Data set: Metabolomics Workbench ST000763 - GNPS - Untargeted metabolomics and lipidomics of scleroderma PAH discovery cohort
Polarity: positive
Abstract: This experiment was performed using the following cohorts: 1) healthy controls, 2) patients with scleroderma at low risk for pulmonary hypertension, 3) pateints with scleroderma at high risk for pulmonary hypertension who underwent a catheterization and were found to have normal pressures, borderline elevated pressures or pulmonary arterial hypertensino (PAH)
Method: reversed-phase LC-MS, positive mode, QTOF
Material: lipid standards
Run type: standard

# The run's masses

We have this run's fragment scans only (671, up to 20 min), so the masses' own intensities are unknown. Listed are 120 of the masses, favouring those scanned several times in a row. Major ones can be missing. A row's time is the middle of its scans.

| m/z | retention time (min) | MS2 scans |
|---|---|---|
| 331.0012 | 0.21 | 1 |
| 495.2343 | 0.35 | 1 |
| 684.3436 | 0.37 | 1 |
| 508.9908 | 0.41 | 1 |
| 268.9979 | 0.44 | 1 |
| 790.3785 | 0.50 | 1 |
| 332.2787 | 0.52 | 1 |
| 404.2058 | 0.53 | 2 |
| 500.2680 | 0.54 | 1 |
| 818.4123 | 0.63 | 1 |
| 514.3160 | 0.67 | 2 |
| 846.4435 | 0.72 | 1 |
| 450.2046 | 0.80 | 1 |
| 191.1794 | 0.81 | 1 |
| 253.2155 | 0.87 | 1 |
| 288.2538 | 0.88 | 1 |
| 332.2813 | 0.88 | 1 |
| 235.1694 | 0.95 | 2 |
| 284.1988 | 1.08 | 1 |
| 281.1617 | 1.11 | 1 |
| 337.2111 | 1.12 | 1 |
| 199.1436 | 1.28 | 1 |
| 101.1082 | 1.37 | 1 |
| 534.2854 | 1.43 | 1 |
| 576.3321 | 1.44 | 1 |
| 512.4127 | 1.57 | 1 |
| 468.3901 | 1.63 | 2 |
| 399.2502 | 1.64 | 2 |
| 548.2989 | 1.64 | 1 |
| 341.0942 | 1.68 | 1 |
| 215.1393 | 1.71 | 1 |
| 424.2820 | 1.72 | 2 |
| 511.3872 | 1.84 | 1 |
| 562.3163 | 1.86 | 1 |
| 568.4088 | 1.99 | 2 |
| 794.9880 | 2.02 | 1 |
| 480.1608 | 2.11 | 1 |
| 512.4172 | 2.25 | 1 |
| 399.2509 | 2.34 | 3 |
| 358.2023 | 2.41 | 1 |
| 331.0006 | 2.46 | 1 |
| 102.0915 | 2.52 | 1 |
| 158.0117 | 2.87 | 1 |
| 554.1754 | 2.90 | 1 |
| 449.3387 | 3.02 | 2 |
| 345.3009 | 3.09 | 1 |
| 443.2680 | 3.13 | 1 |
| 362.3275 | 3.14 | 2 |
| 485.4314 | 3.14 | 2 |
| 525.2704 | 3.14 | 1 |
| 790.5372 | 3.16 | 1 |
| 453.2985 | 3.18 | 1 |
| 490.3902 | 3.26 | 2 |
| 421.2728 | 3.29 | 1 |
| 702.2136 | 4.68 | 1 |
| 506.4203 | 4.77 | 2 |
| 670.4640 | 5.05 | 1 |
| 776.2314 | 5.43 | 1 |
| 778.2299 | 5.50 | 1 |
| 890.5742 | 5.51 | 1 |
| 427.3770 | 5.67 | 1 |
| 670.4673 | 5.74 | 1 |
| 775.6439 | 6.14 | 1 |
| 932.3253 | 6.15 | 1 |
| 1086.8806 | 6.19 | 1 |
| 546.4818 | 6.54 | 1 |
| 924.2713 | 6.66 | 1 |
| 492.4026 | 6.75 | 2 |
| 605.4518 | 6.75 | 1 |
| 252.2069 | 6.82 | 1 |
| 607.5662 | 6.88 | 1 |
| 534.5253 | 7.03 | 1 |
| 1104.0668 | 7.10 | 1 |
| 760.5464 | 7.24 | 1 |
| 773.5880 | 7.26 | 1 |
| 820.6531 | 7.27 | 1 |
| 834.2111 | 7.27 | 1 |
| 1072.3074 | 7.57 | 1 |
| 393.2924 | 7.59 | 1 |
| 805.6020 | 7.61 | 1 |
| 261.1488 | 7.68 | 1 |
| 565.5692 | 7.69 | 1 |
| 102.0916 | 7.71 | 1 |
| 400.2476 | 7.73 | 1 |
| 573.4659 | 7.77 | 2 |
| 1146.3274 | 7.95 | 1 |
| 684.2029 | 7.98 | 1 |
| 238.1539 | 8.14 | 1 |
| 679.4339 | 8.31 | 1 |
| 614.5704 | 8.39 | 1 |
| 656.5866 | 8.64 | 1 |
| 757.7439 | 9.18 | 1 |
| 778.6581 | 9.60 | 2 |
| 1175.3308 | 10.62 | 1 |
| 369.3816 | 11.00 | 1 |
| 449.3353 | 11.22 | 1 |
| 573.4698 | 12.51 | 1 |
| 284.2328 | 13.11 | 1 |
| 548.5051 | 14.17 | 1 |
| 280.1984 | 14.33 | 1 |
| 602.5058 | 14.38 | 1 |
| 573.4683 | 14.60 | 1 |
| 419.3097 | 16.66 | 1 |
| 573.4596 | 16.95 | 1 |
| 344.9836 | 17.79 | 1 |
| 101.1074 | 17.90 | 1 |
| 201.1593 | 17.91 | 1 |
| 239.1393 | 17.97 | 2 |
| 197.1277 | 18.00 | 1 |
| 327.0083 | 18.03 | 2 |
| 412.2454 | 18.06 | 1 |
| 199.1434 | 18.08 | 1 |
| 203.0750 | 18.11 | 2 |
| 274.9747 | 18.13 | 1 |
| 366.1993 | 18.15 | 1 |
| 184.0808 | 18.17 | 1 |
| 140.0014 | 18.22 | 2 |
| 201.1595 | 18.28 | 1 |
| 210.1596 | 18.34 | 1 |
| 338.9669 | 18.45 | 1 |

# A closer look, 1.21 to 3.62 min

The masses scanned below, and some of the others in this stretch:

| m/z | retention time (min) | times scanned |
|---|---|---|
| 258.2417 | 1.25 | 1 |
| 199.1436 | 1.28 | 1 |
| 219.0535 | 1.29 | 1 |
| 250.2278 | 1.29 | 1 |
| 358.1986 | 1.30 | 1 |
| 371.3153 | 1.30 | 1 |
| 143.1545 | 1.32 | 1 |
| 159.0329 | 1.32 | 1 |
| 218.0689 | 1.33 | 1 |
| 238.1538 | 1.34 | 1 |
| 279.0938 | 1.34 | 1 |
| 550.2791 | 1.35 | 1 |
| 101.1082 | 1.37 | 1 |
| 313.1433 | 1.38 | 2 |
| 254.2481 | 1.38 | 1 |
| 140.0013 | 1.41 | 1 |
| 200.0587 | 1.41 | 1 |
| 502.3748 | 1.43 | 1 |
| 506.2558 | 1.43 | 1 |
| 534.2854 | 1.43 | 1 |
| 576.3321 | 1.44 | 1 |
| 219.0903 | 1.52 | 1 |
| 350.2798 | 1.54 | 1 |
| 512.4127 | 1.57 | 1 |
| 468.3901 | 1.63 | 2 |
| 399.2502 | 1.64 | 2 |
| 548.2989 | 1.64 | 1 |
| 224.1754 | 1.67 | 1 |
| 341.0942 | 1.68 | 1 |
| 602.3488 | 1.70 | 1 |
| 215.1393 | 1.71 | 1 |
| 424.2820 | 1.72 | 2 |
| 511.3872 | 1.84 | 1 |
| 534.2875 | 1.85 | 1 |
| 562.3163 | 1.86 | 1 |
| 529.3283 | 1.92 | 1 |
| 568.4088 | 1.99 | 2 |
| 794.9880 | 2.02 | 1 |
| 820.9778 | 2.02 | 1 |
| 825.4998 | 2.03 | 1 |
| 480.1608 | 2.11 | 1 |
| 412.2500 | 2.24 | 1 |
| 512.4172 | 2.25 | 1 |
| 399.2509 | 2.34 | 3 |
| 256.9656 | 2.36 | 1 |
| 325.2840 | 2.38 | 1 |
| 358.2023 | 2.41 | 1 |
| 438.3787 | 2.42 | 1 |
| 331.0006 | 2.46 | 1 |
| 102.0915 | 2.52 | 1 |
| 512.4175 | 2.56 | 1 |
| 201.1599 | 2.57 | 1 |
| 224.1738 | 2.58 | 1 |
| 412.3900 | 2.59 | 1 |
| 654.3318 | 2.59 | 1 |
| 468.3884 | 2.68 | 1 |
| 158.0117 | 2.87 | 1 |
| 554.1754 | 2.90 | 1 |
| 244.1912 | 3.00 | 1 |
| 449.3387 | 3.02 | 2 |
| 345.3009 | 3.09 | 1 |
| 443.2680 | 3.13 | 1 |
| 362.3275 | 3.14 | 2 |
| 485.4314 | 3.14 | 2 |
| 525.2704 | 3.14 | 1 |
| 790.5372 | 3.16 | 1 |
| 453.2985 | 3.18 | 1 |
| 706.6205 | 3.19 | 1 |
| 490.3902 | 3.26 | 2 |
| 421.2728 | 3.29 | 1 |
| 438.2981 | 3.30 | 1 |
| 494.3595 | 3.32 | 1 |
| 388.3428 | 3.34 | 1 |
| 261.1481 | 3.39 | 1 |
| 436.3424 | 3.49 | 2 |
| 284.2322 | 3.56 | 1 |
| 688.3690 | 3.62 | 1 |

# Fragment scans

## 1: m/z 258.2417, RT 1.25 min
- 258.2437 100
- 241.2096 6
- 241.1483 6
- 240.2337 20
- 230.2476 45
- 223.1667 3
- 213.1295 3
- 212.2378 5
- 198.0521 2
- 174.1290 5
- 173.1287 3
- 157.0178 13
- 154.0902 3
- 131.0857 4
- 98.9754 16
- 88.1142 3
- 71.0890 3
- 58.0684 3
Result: C15H32NO2+; most likely C15H31NO2 as [M+H]+. No structure assigned. A better scan would help confirm this.
Assigned peaks: 212.2378 C14H30N+ loss of CH2O2; 230.2476 C14H32NO+ loss of CO; 240.2337 C15H30NO+ loss of H2O; 258.2437 C15H32NO2+ (precursor)

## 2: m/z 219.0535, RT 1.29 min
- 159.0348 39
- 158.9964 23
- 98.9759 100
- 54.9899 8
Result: Reads as metal adduct ion.

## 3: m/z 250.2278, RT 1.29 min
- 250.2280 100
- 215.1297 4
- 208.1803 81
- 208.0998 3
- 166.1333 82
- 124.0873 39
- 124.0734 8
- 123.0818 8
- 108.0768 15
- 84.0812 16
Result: C15H28N3+; most likely C15H27N3 as [M+H]+. No structure assigned.
Assigned peaks: 84.0812 C5H10N+ loss of C10H18N2; 124.0873 C6H10N3+ loss of C9H18; 166.1333 C9H16N3+ loss of C6H12; 208.1803 C12H22N3+ loss of C3H6; 250.2280 C15H28N3+ (precursor)

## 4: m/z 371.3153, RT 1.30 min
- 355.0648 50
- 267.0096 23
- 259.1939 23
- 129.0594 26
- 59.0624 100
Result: Ion formula probably C22H43O4+. This spectrum alone may not be enough to confirm it.

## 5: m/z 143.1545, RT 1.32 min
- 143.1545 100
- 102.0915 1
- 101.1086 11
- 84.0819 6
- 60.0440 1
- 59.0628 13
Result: C8H19N2+; most likely C8H18N2 as [M+H]+. No structure assigned. Likely class: Organonitrogen compounds.
Assigned peaks: 84.0819 C5H10N+ loss of C3H9N; 101.1086 C5H13N2+ loss of C3H6; 143.1545 C8H19N2+ (precursor)

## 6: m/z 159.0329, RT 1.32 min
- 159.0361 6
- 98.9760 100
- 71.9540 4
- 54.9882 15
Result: Reads as inorganic or metal-containing ion.

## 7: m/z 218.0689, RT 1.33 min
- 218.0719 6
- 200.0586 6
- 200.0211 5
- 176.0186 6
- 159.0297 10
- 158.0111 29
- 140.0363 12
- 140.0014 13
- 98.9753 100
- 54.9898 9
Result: Probably not a sample metabolite as such: calcium adduct ion, CaC7H16NO4+.

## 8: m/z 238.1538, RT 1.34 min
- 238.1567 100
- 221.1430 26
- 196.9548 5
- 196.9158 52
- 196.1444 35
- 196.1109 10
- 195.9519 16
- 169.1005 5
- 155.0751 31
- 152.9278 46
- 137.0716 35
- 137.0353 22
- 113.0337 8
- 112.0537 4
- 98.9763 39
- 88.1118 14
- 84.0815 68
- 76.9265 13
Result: Losses from the precursor: C2H2O to 196.1444. By mass alone: 88.1118 C5H14N+, 84.0815 C5H10N+.

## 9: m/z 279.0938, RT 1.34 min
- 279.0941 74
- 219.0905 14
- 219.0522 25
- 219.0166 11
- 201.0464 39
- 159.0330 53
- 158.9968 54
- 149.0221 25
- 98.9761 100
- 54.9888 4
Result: Ion formula C18H16OP+; adduct and structure open. Some main peaks are unassigned, so the spectrum may be mixed.

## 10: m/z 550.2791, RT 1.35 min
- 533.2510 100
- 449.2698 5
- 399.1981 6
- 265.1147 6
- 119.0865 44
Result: Ion formula probably C32H40NO7+.
Assigned peaks: 119.0865 C9H11+; 449.2698 C29H37O4+ loss of C3H3NO3; 533.2510 C32H37O7+ loss of NH3

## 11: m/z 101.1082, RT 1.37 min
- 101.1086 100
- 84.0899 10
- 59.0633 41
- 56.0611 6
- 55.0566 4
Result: Ion formula probably C5H13N2+. A better scan would help confirm this.

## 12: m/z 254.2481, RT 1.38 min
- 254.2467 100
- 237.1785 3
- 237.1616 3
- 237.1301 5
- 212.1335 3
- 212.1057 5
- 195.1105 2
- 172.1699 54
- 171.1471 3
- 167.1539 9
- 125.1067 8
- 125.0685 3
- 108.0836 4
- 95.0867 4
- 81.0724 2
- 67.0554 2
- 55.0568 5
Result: Ion formula probably C16H32NO+.
Assigned peaks: 67.0554 C5H7+ loss of C11H25NO; 95.0867 C7H11+ loss of C9H21NO; 172.1699 C10H22NO+ loss of C6H10; 254.2467 C16H32NO+ (precursor)

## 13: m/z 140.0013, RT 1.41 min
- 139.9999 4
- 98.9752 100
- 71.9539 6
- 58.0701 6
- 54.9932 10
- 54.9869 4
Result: Reads as inorganic or metal-containing ion.

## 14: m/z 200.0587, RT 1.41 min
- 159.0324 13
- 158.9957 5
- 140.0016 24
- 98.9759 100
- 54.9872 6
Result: Probably not a sample metabolite as such: calcium adduct ion, CaC7H14NO3+.

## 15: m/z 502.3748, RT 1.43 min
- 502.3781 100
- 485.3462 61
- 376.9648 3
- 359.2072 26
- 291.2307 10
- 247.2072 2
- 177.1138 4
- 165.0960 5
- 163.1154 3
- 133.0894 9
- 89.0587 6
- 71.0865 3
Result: C27H52NO7+; most likely C27H48O7 as [M+NH4]+. No structure assigned. Likely class: Benzene and substituted derivatives.
Structure candidates for C27H48O7 [M+NH4]+, most likely first: CCCCCCC(C)(C)c1ccc(OCCOCCOCCOCCOCCOCCO)cc1: 13%; CCCCCCCCCc1ccc(OCCOCCOCCOCCOCCOCCO)cc1: 12%; something else: 75%
Assigned peaks: 71.0865 C5H11+; 247.2072 C17H27O+; 359.2072 C18H31O7+ loss of C9H21N; 485.3462 C27H49O7+ loss of NH3; 502.3781 C27H52NO7+ (precursor)

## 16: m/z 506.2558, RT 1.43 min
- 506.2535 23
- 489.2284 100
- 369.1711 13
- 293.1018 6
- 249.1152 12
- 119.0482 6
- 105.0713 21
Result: Ion formula probably C30H36NO6+.
Assigned peaks: 105.0713 C8H9+; 119.0482 C8H7O+; 293.1018 C15H17O6+; 369.1711 C22H25O5+ loss of C8H11NO; 489.2284 C30H33O6+ loss of NH3; 506.2535 C30H36NO6+ (precursor)

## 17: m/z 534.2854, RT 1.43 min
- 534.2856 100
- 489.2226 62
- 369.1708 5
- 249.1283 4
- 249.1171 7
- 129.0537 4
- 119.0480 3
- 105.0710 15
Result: Formula candidates: C32H40NO6+ 0.16.

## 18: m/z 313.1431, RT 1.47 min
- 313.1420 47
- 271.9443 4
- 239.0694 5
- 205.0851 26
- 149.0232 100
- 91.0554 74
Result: [M+H]+ of C19H20O4; probably Benzyl butyl phthalate, CCCCOC(=O)c1ccccc1C(=O)OCc1ccccc1 or a near isomer. Likely class: Benzene and substituted derivatives.
Structure candidates for C19H20O4 [M+H]+, most likely first: Benzyl butyl phthalate, CCCCOC(=O)c1ccccc1C(=O)OCc1ccccc1: 45%; something else: 55%
Assigned peaks: 91.0554 C7H7+; 149.0232 C8H5O3+ loss of C11H16O; 205.0851 C12H13O3+ loss of C7H8O; 239.0694 C15H11O3+ loss of C4H10O; 313.1420 C19H21O4+ (precursor)

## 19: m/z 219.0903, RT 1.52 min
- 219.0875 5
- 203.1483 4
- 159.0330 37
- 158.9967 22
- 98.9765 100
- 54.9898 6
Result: Reads as metal adduct ion.

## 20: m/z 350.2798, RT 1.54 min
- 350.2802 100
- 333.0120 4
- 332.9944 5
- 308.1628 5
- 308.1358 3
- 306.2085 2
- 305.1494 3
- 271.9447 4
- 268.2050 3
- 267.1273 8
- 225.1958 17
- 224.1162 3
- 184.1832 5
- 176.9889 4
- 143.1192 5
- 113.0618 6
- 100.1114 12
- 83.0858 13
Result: Ion formula probably C20H36N3O2+.
Structure candidates for C20H35N3O2 [M+H]+, most likely first: 1,3-dicyclohexyl-1-(cyclohexylcarbamoyl)urea, O=C(NC1CCCCC1)N(C(=O)NC1CCCCC1)C1CCCCC1: 31%; something else: 69%
Assigned peaks: 83.0858 C6H11+; 100.1114 C6H14N+; 143.1192 C7H15N2O+; 225.1958 C13H25N2O+ loss of C7H11NO; 350.2802 C20H36N3O2+ (precursor)

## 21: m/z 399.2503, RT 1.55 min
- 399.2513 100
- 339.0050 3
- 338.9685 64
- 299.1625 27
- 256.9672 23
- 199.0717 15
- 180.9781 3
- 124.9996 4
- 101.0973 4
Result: Ion formula probably C18H40O7P+.

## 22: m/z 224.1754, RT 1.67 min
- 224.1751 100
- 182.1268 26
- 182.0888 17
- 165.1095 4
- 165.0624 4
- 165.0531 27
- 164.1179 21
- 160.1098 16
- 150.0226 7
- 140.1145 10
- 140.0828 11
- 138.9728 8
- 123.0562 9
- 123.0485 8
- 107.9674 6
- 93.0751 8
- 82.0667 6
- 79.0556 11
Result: By mass alone: 82.0667 C5H8N+, 79.0556 C6H7+.

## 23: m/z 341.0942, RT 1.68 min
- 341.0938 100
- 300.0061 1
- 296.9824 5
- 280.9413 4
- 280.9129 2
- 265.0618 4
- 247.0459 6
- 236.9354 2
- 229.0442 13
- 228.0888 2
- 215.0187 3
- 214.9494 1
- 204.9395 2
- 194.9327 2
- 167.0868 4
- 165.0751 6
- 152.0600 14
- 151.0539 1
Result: C19H18O4P+; most likely C19H17O4P as [M+H]+. No structure assigned.

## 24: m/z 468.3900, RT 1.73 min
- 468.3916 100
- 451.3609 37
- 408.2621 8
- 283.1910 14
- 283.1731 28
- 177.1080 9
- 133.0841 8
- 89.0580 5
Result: C24H54NO7+; most likely C24H50O7 as [M+NH4]+. No structure assigned. Likely class: Organooxygen compounds.
Structure candidates for C24H50O7 [M+NH4]+, most likely first: Hexaethylene glycol monododecyl ether, CCCCCCCCCCCCOCCOCCOCCOCCOCCOCCO: 45%; CCCCCCCCCCC(C)OCCOCCOCCOCCOCCOCCO (in silico): 4%; CCCCCCCC(CCCC)OCCOCCOCCOCCOCCOCCO: 3%; something else: 48%
Assigned peaks: 283.1731 C12H27O7+ loss of C12H27N; 451.3609 C24H51O7+ loss of NH3; 468.3916 C24H54NO7+ (precursor)

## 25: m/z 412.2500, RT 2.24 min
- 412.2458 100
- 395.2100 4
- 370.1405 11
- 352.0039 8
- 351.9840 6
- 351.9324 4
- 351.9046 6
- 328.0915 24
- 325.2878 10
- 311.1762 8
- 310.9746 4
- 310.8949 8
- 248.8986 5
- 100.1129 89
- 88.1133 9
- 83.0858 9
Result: By mass alone: 100.1129 C6H14N+, 88.1133 C5H14N+, 83.0858 C6H11+. Formula candidates: C25H34NO4+ 0.17.

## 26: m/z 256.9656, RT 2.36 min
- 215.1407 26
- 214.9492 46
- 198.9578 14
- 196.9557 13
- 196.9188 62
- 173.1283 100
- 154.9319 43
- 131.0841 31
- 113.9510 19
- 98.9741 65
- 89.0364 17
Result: Reads as inorganic or metal-containing ion.

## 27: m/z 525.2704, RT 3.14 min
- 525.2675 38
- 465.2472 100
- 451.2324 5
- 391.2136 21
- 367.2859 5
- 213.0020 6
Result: Losses from the precursor: C2H4O2 to 465.2472. Formula candidates: C27H41O10+ 0.22.

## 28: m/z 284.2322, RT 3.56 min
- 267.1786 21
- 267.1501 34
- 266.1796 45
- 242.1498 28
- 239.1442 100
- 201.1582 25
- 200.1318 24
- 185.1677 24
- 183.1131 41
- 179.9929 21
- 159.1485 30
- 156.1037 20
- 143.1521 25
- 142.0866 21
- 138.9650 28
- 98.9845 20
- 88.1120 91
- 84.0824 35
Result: By mass alone: 156.1037 C8H14NO2+, 88.1120 C5H14N+, 84.0824 C5H10N+.

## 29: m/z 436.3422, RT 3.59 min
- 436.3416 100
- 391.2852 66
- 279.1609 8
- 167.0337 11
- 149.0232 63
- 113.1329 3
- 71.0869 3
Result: C26H46NO4+; most likely C26H42O4 as [M+NH4]+. No structure assigned. Likely class: Benzene and substituted derivatives.
Assigned peaks: 71.0869 C5H11+; 113.1329 C8H17+; 149.0232 C8H5O3+; 167.0337 C8H7O4+; 279.1609 C16H23O4+ loss of C10H23N; 391.2852 C24H39O4+ loss of C2H7N; 436.3416 C26H46NO4+ (precursor)

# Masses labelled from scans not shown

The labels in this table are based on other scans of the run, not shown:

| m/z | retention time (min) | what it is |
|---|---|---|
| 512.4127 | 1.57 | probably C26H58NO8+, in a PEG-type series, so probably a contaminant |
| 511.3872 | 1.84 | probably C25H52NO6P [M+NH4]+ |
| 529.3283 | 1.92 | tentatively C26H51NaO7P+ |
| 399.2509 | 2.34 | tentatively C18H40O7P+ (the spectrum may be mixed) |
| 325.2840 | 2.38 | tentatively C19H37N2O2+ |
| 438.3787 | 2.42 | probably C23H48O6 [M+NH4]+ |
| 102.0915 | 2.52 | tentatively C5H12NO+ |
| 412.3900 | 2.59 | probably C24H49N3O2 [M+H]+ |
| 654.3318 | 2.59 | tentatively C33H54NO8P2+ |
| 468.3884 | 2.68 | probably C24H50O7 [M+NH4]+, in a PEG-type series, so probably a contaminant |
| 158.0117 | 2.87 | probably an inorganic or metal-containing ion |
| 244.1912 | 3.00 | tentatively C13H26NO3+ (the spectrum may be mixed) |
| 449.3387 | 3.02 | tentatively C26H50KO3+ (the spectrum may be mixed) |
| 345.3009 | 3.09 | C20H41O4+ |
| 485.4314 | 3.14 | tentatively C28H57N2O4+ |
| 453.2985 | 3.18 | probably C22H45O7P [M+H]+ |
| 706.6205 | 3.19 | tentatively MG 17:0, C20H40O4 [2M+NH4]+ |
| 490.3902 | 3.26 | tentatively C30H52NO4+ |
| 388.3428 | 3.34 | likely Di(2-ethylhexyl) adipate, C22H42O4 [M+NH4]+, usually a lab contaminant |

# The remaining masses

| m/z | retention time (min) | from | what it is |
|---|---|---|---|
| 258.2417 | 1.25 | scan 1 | probably C15H31NO2 [M+H]+ |
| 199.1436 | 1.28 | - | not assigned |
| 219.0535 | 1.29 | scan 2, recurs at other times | probably a metal adduct ion (perhaps background, or a peak's tail) |
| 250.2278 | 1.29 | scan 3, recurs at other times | probably C15H27N3 [M+H]+ (perhaps background, or a peak's tail) |
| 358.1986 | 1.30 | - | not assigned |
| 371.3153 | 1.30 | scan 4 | tentatively C22H43O4+ |
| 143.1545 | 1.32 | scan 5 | probably C8H18N2 [M+H]+ |
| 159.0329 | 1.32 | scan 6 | probably an inorganic or metal-containing ion |
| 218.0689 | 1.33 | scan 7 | probably a calcium adduct ion |
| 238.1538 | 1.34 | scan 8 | not assigned |
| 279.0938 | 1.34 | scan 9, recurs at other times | probably C18H16OP+ (the spectrum may be mixed) (perhaps background, or a peak's tail) |
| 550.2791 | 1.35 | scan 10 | tentatively C32H40NO7+ |
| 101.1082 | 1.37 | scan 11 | tentatively C5H13N2+ |
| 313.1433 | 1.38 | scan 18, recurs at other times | likely Benzyl butyl phthalate or an isomer, C19H20O4 [M+H]+, usually a lab contaminant (perhaps background, or a peak's tail) |
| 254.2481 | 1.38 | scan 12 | tentatively C16H32NO+ |
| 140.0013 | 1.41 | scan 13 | probably an inorganic or metal-containing ion |
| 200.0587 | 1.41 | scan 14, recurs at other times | probably a calcium adduct ion (perhaps background, or a peak's tail) |
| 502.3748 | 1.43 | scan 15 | probably C27H48O7 [M+NH4]+ |
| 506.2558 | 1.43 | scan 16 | tentatively C30H36NO6+ |
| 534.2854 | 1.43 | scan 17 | not assigned |
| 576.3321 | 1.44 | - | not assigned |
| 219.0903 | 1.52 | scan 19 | probably a metal adduct ion |
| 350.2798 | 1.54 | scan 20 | tentatively C20H36N3O2+ |
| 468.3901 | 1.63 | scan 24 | probably C24H50O7 [M+NH4]+, in a PEG-type series, so probably a contaminant |
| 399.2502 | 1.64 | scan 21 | tentatively C18H40O7P+ |
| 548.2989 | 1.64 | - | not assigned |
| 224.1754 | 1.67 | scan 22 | not assigned |
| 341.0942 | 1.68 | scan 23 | probably C19H17O4P [M+H]+ |
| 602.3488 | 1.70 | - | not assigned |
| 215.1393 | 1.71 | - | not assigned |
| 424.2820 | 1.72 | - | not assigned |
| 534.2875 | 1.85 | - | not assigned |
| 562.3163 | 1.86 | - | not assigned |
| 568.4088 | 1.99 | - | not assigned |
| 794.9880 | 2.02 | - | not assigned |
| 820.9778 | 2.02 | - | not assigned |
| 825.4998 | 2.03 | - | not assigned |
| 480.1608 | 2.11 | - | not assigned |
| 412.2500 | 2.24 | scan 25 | not assigned |
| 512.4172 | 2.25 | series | likely an ethoxylated polymer, one of a series 44.026 Da apart in neutral mass |
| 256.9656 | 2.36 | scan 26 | probably an inorganic or metal-containing ion |
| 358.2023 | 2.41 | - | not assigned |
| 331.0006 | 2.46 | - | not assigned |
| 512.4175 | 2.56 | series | likely an ethoxylated polymer, one of a series 44.026 Da apart in neutral mass |
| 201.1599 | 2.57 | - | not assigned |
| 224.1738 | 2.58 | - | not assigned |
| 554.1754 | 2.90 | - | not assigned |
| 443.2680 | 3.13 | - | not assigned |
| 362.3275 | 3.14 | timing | probably [M+NH4]+ of the molecule that gives 706.6205 (tentatively MG 17:0) |
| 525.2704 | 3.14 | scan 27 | not assigned |
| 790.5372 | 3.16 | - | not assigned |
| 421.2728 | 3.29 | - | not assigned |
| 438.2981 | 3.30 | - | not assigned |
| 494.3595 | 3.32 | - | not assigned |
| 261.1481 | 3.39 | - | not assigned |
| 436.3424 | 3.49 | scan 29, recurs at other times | probably C26H42O4 [M+NH4]+ (perhaps background, or a peak's tail) |
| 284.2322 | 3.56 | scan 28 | not assigned |
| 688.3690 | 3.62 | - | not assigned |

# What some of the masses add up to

- At 3.19 min, 2 masses probably come from one molecule, tentatively MG 17:0 (C20H40O4): 706.6205 [2M+NH4]+ and 362.3275 [M+NH4]+.